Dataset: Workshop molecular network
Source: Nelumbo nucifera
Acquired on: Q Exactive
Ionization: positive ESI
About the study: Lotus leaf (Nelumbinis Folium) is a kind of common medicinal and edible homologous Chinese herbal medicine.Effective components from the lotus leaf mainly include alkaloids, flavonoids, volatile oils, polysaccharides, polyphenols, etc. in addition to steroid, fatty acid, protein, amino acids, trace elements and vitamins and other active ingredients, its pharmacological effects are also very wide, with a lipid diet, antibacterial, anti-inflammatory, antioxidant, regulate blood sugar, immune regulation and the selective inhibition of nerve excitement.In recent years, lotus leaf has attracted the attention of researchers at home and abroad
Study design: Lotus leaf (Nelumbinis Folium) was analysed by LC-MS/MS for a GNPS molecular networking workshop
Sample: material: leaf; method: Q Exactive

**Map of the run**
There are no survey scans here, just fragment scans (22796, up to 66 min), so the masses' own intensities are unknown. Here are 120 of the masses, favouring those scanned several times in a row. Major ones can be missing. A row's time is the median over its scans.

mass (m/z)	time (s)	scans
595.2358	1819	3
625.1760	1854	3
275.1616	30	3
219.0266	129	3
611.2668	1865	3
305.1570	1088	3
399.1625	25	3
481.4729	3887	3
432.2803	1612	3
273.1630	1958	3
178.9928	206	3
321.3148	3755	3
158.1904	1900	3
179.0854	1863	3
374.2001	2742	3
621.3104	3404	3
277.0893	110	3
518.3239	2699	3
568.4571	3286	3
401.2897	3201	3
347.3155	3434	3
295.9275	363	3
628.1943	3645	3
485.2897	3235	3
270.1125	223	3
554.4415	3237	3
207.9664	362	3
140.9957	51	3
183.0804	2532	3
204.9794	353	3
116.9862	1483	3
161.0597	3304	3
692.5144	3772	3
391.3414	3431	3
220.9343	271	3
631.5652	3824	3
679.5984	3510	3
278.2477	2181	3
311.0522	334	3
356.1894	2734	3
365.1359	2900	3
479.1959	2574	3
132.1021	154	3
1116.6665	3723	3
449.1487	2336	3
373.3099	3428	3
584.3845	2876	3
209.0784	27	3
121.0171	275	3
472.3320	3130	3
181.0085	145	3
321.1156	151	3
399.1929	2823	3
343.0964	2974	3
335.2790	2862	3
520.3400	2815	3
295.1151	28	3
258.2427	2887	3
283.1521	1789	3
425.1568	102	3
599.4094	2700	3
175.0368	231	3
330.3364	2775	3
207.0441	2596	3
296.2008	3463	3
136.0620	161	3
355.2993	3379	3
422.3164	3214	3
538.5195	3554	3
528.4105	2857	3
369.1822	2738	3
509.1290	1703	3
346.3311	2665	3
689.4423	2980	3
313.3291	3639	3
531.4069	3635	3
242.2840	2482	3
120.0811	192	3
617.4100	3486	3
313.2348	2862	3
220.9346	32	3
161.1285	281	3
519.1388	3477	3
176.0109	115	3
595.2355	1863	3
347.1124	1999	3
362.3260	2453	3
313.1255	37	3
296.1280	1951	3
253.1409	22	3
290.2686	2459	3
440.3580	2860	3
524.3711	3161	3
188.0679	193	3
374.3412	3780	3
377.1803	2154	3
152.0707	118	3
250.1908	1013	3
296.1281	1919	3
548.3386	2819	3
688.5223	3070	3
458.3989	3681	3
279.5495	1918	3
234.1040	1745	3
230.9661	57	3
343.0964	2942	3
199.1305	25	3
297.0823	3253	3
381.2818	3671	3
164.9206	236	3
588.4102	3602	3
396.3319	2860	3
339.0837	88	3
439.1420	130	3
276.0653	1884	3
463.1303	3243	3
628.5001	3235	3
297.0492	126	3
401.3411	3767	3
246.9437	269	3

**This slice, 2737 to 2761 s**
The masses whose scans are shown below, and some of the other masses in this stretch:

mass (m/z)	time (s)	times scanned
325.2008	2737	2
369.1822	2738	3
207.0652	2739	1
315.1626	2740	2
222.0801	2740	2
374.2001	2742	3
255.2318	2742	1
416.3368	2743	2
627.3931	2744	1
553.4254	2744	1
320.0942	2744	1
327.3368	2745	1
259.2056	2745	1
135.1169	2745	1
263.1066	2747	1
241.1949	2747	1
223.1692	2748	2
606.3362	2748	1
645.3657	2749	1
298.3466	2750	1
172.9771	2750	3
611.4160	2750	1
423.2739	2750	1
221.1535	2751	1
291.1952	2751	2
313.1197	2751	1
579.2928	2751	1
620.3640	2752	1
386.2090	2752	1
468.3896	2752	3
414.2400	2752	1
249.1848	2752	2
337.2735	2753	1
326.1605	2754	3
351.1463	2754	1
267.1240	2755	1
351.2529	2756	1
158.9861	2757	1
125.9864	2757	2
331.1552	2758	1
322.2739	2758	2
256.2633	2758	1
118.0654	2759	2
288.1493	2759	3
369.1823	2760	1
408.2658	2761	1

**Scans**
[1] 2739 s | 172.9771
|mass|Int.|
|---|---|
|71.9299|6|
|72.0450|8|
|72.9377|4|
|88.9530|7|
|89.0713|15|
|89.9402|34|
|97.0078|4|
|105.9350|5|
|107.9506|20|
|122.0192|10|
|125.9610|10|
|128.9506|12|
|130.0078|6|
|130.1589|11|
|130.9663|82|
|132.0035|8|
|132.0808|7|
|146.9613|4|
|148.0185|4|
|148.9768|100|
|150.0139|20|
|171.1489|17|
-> Reads as inorganic or metal-containing ion.

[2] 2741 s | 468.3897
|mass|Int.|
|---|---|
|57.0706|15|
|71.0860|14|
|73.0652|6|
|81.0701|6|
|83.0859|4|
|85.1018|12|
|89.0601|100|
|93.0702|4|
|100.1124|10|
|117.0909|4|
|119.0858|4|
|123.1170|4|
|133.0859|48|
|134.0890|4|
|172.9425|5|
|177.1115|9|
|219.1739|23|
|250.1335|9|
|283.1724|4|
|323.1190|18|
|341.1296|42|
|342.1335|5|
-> Assigned ions: 219.1739 C15H23O+, 85.1018 C6H13+, 81.0701 C6H9+, 73.0652 C4H9O+, 71.0860 C5H11+, 57.0706 C4H9+. Tentative composition C24H54NO7+.
Chance of each structure for C24H50O7 [M+NH4]+: Hexaethylene glycol monododecyl ether, CCCCCCCCCCCCOCCOCCOCCOCCOCCOCCO: 0.38; CCCCCCCCOCCOCCOCCOCCOCCOCCCCCCO: 0.04; none of these: 0.58

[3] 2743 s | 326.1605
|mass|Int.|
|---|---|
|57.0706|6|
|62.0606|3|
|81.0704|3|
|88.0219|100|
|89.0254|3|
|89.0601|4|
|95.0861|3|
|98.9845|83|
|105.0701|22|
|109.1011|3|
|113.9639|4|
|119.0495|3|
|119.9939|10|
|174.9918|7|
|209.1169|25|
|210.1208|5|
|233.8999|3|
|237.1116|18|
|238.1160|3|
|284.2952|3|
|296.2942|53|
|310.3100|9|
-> Fragment formulas: 119.9939 C3H6NS2+, 105.0701 C8H9+, 88.0219 C3H6NS+. Likely formula C17H27NOS2 ([M+H]+, ion C17H28NOS2+). Some main peaks are unassigned, so the spectrum may be mixed.

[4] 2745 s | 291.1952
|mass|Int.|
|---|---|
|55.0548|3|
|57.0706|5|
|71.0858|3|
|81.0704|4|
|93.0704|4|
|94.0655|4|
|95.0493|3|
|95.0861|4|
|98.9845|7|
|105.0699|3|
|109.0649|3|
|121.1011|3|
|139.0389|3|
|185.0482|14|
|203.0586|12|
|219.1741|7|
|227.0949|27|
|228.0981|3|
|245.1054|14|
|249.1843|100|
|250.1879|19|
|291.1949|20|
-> Fragments: 249.1843 C16H25O2+, 219.1741 C15H23O+, 81.0704 C6H9+, 57.0706 C4H9+. The ion is C18H27O3+.

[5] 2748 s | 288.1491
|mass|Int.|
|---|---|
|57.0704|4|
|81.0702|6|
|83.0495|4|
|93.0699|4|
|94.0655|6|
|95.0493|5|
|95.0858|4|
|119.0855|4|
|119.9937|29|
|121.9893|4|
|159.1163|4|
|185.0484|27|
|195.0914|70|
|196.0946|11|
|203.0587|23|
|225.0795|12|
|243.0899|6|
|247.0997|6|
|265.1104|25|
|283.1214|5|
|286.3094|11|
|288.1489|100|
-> Fragment formulas: 195.0914 C13H11N2+, 119.0855 C9H11+, 94.0655 C6H8N+, 93.0699 C7H9+, 81.0702 C6H9+, 57.0704 C4H9+. [M+H]+ of C19H17N3; best candidate, uncertain: C.I. Basic Red 9, N=C1C=CC(=C(c2ccc(N)cc2)c2ccc(N)cc2)C=C1.

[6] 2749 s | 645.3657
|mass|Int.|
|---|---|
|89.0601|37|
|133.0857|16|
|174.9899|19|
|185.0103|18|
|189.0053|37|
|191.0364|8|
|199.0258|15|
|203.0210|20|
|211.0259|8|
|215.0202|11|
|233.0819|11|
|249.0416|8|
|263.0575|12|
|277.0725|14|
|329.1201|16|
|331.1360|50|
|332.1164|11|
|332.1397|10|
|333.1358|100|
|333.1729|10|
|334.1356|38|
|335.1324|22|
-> Low-mass fragments fit 133.0857 C6H13O3+, 89.0601 C4H9O2+.

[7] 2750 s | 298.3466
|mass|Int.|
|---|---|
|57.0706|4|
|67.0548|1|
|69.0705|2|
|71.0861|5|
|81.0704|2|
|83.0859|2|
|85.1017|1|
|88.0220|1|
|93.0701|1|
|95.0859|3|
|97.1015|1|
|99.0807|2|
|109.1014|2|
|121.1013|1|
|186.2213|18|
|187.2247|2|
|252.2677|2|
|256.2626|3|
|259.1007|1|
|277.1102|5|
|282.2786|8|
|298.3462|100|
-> Fragment formulas: 186.2213 C12H28N+, 71.0861 C5H11+, 69.0705 C5H9+, 57.0706 C4H9+. The ion is C20H44N+. Class: Organonitrogen compounds.

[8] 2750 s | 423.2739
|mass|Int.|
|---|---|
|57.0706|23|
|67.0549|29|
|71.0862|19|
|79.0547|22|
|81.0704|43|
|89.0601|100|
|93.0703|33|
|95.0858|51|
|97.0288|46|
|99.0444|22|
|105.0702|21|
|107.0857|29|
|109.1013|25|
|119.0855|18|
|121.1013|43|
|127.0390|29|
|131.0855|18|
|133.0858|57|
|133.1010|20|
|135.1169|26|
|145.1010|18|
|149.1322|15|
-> Fragments: 97.0288 C5H5O2+, 95.0858 C7H11+, 81.0704 C6H9+. The ion is C24H39O6+.

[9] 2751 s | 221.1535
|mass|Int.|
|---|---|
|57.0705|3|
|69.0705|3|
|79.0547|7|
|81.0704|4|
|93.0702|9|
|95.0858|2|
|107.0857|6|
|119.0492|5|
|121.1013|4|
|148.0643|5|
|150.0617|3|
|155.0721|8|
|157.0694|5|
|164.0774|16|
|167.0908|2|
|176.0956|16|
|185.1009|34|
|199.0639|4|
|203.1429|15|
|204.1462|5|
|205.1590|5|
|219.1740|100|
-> Neutral losses: H2O to 203.1429. Peaks explained: 203.1429 C14H19O+, 119.0492 C8H7O+, 107.0857 C8H11+, 93.0702 C7H9+, 81.0704 C6H9+, 79.0547 C6H7+. Tentative composition C14H21O2+. Some main peaks are unassigned, so the spectrum may be mixed.

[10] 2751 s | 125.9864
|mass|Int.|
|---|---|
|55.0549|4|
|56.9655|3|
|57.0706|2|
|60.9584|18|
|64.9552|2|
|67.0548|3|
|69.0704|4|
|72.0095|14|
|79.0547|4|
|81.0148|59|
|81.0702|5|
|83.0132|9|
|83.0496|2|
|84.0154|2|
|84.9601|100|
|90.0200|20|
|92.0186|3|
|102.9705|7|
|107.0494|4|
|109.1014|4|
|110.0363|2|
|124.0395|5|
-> No annotation.

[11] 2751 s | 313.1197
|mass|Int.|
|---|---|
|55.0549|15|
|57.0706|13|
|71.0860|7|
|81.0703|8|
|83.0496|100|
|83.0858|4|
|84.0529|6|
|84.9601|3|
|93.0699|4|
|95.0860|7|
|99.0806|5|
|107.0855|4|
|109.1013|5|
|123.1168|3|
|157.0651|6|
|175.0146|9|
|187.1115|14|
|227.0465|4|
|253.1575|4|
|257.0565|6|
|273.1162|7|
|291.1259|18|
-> Low-mass fragments fit 95.0860 C7H11+, 83.0496 C5H7O+, 81.0703 C6H9+, 71.0860 C5H11+. Tentative formulas, best first: C15H22O5P+, score 0.44.

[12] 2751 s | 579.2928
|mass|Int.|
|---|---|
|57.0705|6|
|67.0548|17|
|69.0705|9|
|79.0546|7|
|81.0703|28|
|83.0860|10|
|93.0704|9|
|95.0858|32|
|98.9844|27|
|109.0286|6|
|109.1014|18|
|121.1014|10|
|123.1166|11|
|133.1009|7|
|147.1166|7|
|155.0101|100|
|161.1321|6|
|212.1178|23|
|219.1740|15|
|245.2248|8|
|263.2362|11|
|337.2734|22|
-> Peaks explained: 155.0101 C3H8O5P+, 95.0858 C7H11+. Tentative composition C27H48O11P+. Class: Glycerophospholipids.

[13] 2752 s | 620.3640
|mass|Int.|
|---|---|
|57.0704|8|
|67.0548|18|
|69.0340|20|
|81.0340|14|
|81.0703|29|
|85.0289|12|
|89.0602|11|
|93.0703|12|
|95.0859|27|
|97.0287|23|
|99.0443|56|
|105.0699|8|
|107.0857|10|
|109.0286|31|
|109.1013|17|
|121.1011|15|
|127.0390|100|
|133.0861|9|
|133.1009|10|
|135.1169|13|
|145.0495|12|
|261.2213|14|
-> Fragments: 127.0390 C6H7O3+, 99.0443 C5H7O2+. Tentatively CCC=CCC=CCC=CCCCCCCCC(=O)OCC1OC(CO)(OC2OC(CO)C(O)C(O)C2O)C(O)C1O or a related isomer (C30H50O12, [M+NH4]+).
Chance of each structure for C30H50O12 [M+NH4]+: CCC=CCC=CCC=CCCCCCCCC(=O)OCC1OC(CO)(OC2OC(CO)C(O)C(O)C2O)C(O)C1O: 0.07; CCC=CCC=CCC=CCCCCCCCC(=O)OCC1OC(OC2(CO)OC(CO)C(O)C2O)C(O)C(O)C1O: 0.07; CCC=CCC=CCC=CCCCCCCCC(=O)OCC1(OC2OC(CO)C(O)C(O)C2O)OC(CO)C(O)C1O: 0.07; none of these: 0.79

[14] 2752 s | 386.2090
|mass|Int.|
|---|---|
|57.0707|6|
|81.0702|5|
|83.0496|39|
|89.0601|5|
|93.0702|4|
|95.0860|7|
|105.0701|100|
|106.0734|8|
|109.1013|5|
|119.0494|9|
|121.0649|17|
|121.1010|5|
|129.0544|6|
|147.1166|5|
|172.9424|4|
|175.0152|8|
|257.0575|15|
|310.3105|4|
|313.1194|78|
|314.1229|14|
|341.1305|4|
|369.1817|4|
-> Tentative formulas, best first: C19H33NO5P+, score 0.78. Under C19H33NO5P+: fragment formulas: 313.1194 C15H22O5P+, 257.0575 C11H14O5P+, 121.0649 C8H9O+, 119.0494 C8H7O+, 105.0701 C8H9+, 83.0496 C5H7O+.

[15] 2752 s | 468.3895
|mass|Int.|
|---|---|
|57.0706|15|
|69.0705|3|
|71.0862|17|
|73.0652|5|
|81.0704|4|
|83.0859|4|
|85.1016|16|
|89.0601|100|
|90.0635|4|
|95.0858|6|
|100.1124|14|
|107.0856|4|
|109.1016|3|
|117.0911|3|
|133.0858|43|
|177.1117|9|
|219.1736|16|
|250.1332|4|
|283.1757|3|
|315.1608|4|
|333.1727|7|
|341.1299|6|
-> Fragments: 219.1736 C15H23O+, 85.1016 C6H13+, 71.0862 C5H11+. Tentatively Hexaethylene glycol monododecyl ether, CCCCCCCCCCCCOCCOCCOCCOCCOCCOCCO or a related isomer (C24H50O7, [M+NH4]+). Class: Organooxygen compounds.
Chance of each structure for C24H50O7 [M+NH4]+: Hexaethylene glycol monododecyl ether, CCCCCCCCCCCCOCCOCCOCCOCCOCCOCCO: 0.33; none of these: 0.67

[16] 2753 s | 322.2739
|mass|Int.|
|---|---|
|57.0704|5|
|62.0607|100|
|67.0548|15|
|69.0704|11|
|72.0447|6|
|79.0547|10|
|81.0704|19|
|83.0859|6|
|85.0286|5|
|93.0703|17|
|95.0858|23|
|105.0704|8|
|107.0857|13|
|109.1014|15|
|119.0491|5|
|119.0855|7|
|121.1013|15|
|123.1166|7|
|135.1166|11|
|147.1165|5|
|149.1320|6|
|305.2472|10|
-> Fragments: 121.1013 C9H13+, 95.0858 C7H11+, 93.0703 C7H9+, 81.0704 C6H9+, 67.0548 C5H7+, 62.0607 C2H8NO+. NAE 18:3, C20H35NO2, [M+H]+; N-acylethanolamine by its class-specific fragments.

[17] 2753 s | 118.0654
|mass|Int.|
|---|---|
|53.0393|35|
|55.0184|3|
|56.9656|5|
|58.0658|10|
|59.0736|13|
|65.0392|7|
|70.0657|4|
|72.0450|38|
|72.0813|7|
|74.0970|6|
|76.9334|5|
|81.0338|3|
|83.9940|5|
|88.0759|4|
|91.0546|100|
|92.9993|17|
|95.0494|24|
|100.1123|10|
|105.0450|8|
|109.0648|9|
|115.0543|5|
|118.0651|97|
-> Assigned ions: 91.0546 C7H7+, 53.0393 C4H5+. The ion is C8H8N+.

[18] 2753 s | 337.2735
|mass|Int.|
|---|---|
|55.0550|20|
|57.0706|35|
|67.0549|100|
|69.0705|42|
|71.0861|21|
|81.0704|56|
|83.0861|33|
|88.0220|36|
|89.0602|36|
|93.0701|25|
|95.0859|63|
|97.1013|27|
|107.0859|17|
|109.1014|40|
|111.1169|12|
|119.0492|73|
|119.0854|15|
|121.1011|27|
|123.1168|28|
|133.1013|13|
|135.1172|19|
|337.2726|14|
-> Peaks explained: 119.0492 C8H7O+, 67.0549 C5H7+. Probably MG 18:2, C21H38O4, as [M+H-H2O]+.

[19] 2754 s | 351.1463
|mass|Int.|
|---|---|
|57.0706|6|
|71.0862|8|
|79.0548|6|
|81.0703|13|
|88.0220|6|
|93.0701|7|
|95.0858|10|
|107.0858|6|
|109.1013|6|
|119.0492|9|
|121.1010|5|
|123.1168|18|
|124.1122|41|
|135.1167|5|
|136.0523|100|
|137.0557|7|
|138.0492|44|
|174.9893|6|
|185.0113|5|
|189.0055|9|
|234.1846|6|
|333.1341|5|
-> Low-mass fragments fit 124.1122 C8H14N+, 123.1168 C9H15+, 95.0858 C7H11+, 93.0701 C7H9+, 81.0703 C6H9+.

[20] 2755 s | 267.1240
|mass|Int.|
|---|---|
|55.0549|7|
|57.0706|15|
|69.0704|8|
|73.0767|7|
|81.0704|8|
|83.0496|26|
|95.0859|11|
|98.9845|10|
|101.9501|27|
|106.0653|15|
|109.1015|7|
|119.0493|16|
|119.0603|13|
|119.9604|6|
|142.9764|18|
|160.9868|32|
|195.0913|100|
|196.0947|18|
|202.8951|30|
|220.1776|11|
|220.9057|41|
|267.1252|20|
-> Low-mass fragments fit 119.0603 C7H7N2+, 106.0653 C7H8N+, 95.0859 C7H11+, 83.0496 C5H7O+, 81.0704 C6H9+.

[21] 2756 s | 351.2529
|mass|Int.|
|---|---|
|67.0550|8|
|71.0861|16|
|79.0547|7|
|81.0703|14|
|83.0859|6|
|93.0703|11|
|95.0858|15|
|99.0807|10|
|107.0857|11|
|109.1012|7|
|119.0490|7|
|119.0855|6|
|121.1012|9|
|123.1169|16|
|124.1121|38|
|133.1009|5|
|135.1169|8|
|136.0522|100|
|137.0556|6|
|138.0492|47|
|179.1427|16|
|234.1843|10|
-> Low-mass fragments fit 124.1121 C8H14N+, 123.1169 C9H15+, 95.0858 C7H11+, 93.0703 C7H9+, 81.0703 C6H9+.

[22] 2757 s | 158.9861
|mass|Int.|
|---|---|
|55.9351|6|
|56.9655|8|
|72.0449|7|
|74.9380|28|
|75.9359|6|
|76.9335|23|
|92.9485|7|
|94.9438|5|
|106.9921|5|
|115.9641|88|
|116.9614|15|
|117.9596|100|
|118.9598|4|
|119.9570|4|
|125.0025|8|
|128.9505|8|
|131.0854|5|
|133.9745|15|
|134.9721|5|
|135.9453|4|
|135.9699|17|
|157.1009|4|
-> Reads as inorganic or metal-containing ion.

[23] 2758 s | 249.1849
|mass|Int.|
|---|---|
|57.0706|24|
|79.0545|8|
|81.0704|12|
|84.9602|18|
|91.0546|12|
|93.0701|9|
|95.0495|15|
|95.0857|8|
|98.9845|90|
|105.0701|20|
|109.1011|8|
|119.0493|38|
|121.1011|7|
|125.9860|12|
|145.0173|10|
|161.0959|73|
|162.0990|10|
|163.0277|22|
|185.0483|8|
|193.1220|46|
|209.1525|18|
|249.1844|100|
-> Neutral losses: C4H8 to 193.1220. Fragment formulas: 193.1220 C12H17O2+, 161.0959 C11H13O+. Likely formula C16H24O2 ([M+H]+, ion C16H25O2+).

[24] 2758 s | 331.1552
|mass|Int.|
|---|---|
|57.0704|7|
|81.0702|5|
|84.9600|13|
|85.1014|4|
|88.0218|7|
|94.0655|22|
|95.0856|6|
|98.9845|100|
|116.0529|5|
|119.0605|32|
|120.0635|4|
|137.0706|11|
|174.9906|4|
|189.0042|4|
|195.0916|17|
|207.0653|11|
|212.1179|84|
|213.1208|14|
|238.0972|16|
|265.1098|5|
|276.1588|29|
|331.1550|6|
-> Assigned ions: 238.0972 C14H12N3O+, 212.1179 C13H14N3+, 195.0916 C13H11N2+, 137.0706 C7H9N2O+, 119.0605 C7H7N2+, 94.0655 C6H8N+. Tentative composition C20H19N4O+. Class: Benzene and substituted derivatives.
Chance of each structure for C20H18N4O [M+H]+: 1-(N,N'-diphenylcarbamimidoyl)-3-phenylurea, O=C(NC(=Nc1ccccc1)Nc1ccccc1)Nc1ccccc1: 0.33; none of these: 0.67

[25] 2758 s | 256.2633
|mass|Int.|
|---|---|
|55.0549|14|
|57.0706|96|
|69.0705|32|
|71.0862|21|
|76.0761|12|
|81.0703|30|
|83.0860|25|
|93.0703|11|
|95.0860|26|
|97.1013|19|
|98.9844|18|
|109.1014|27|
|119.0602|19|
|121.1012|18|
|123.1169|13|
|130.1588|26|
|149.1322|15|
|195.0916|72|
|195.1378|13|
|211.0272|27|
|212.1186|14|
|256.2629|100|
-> Peaks explained: 81.0703 C6H9+, 69.0705 C5H9+, 57.0706 C4H9+. Tentative composition C16H34NO+.

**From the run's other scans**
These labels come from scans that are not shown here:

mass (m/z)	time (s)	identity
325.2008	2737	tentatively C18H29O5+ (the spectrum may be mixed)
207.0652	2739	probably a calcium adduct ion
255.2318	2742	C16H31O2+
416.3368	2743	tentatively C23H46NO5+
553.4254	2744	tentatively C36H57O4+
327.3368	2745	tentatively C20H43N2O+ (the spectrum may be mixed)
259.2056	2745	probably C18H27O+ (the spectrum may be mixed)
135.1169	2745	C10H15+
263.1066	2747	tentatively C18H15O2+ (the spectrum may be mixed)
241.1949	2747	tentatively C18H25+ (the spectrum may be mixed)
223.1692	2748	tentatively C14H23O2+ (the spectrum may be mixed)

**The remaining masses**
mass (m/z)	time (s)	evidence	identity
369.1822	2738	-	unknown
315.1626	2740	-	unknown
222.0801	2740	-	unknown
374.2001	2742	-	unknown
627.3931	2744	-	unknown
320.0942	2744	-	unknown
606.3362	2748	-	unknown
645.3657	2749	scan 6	unknown
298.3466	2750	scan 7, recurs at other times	C20H44N+ (perhaps background, or a peak's tail)
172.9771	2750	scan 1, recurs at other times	probably an inorganic or metal-containing ion (perhaps background, or a peak's tail)
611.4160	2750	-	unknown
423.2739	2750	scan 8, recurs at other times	C24H39O6+ (perhaps background, or a peak's tail)
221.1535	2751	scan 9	tentatively C14H21O2+ (the spectrum may be mixed)
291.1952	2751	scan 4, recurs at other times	C18H27O3+ (perhaps background, or a peak's tail)
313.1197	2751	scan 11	unknown
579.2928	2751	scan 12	tentatively C27H48O11P+
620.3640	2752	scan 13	tentatively CCC=CCC=CCC=CCCCCCCCC(=O)OCC1OC(CO)(OC2OC(CO)C(O)C(O)C2O)C(O)C1O or an isomer, C30H50O12 [M+NH4]+
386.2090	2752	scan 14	unknown
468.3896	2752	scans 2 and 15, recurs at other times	tentatively Hexaethylene glycol monododecyl ether or an isomer, C24H50O7 [M+NH4]+, usually a lab contaminant (perhaps background, or a peak's tail)
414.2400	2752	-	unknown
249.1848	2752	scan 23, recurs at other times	probably C16H24O2 [M+H]+ (perhaps background, or a peak's tail)
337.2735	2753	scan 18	likely MG 18:2, C21H38O4 [M+H-H2O]+
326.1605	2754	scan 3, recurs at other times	probably C17H27NOS2 [M+H]+ (the spectrum may be mixed) (perhaps background, or a peak's tail)
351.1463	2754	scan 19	unknown
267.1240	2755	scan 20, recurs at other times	unknown (perhaps background, or a peak's tail)
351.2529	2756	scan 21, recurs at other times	unknown (perhaps background, or a peak's tail)
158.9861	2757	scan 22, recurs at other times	probably an inorganic or metal-containing ion (perhaps background, or a peak's tail)
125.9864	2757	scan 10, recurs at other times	unknown (perhaps background, or a peak's tail)
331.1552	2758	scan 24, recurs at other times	tentatively C20H19N4O+ (perhaps background, or a peak's tail)
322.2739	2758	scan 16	NAE 18:3, C20H35NO2 [M+H]+
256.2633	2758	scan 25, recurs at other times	tentatively C16H34NO+ (perhaps background, or a peak's tail)
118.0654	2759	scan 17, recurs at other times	C8H8N+ (perhaps background, or a peak's tail)
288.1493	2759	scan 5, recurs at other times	tentatively C.I. Basic Red 9, C19H17N3 [M+H]+, usually a lab contaminant (perhaps background, or a peak's tail)
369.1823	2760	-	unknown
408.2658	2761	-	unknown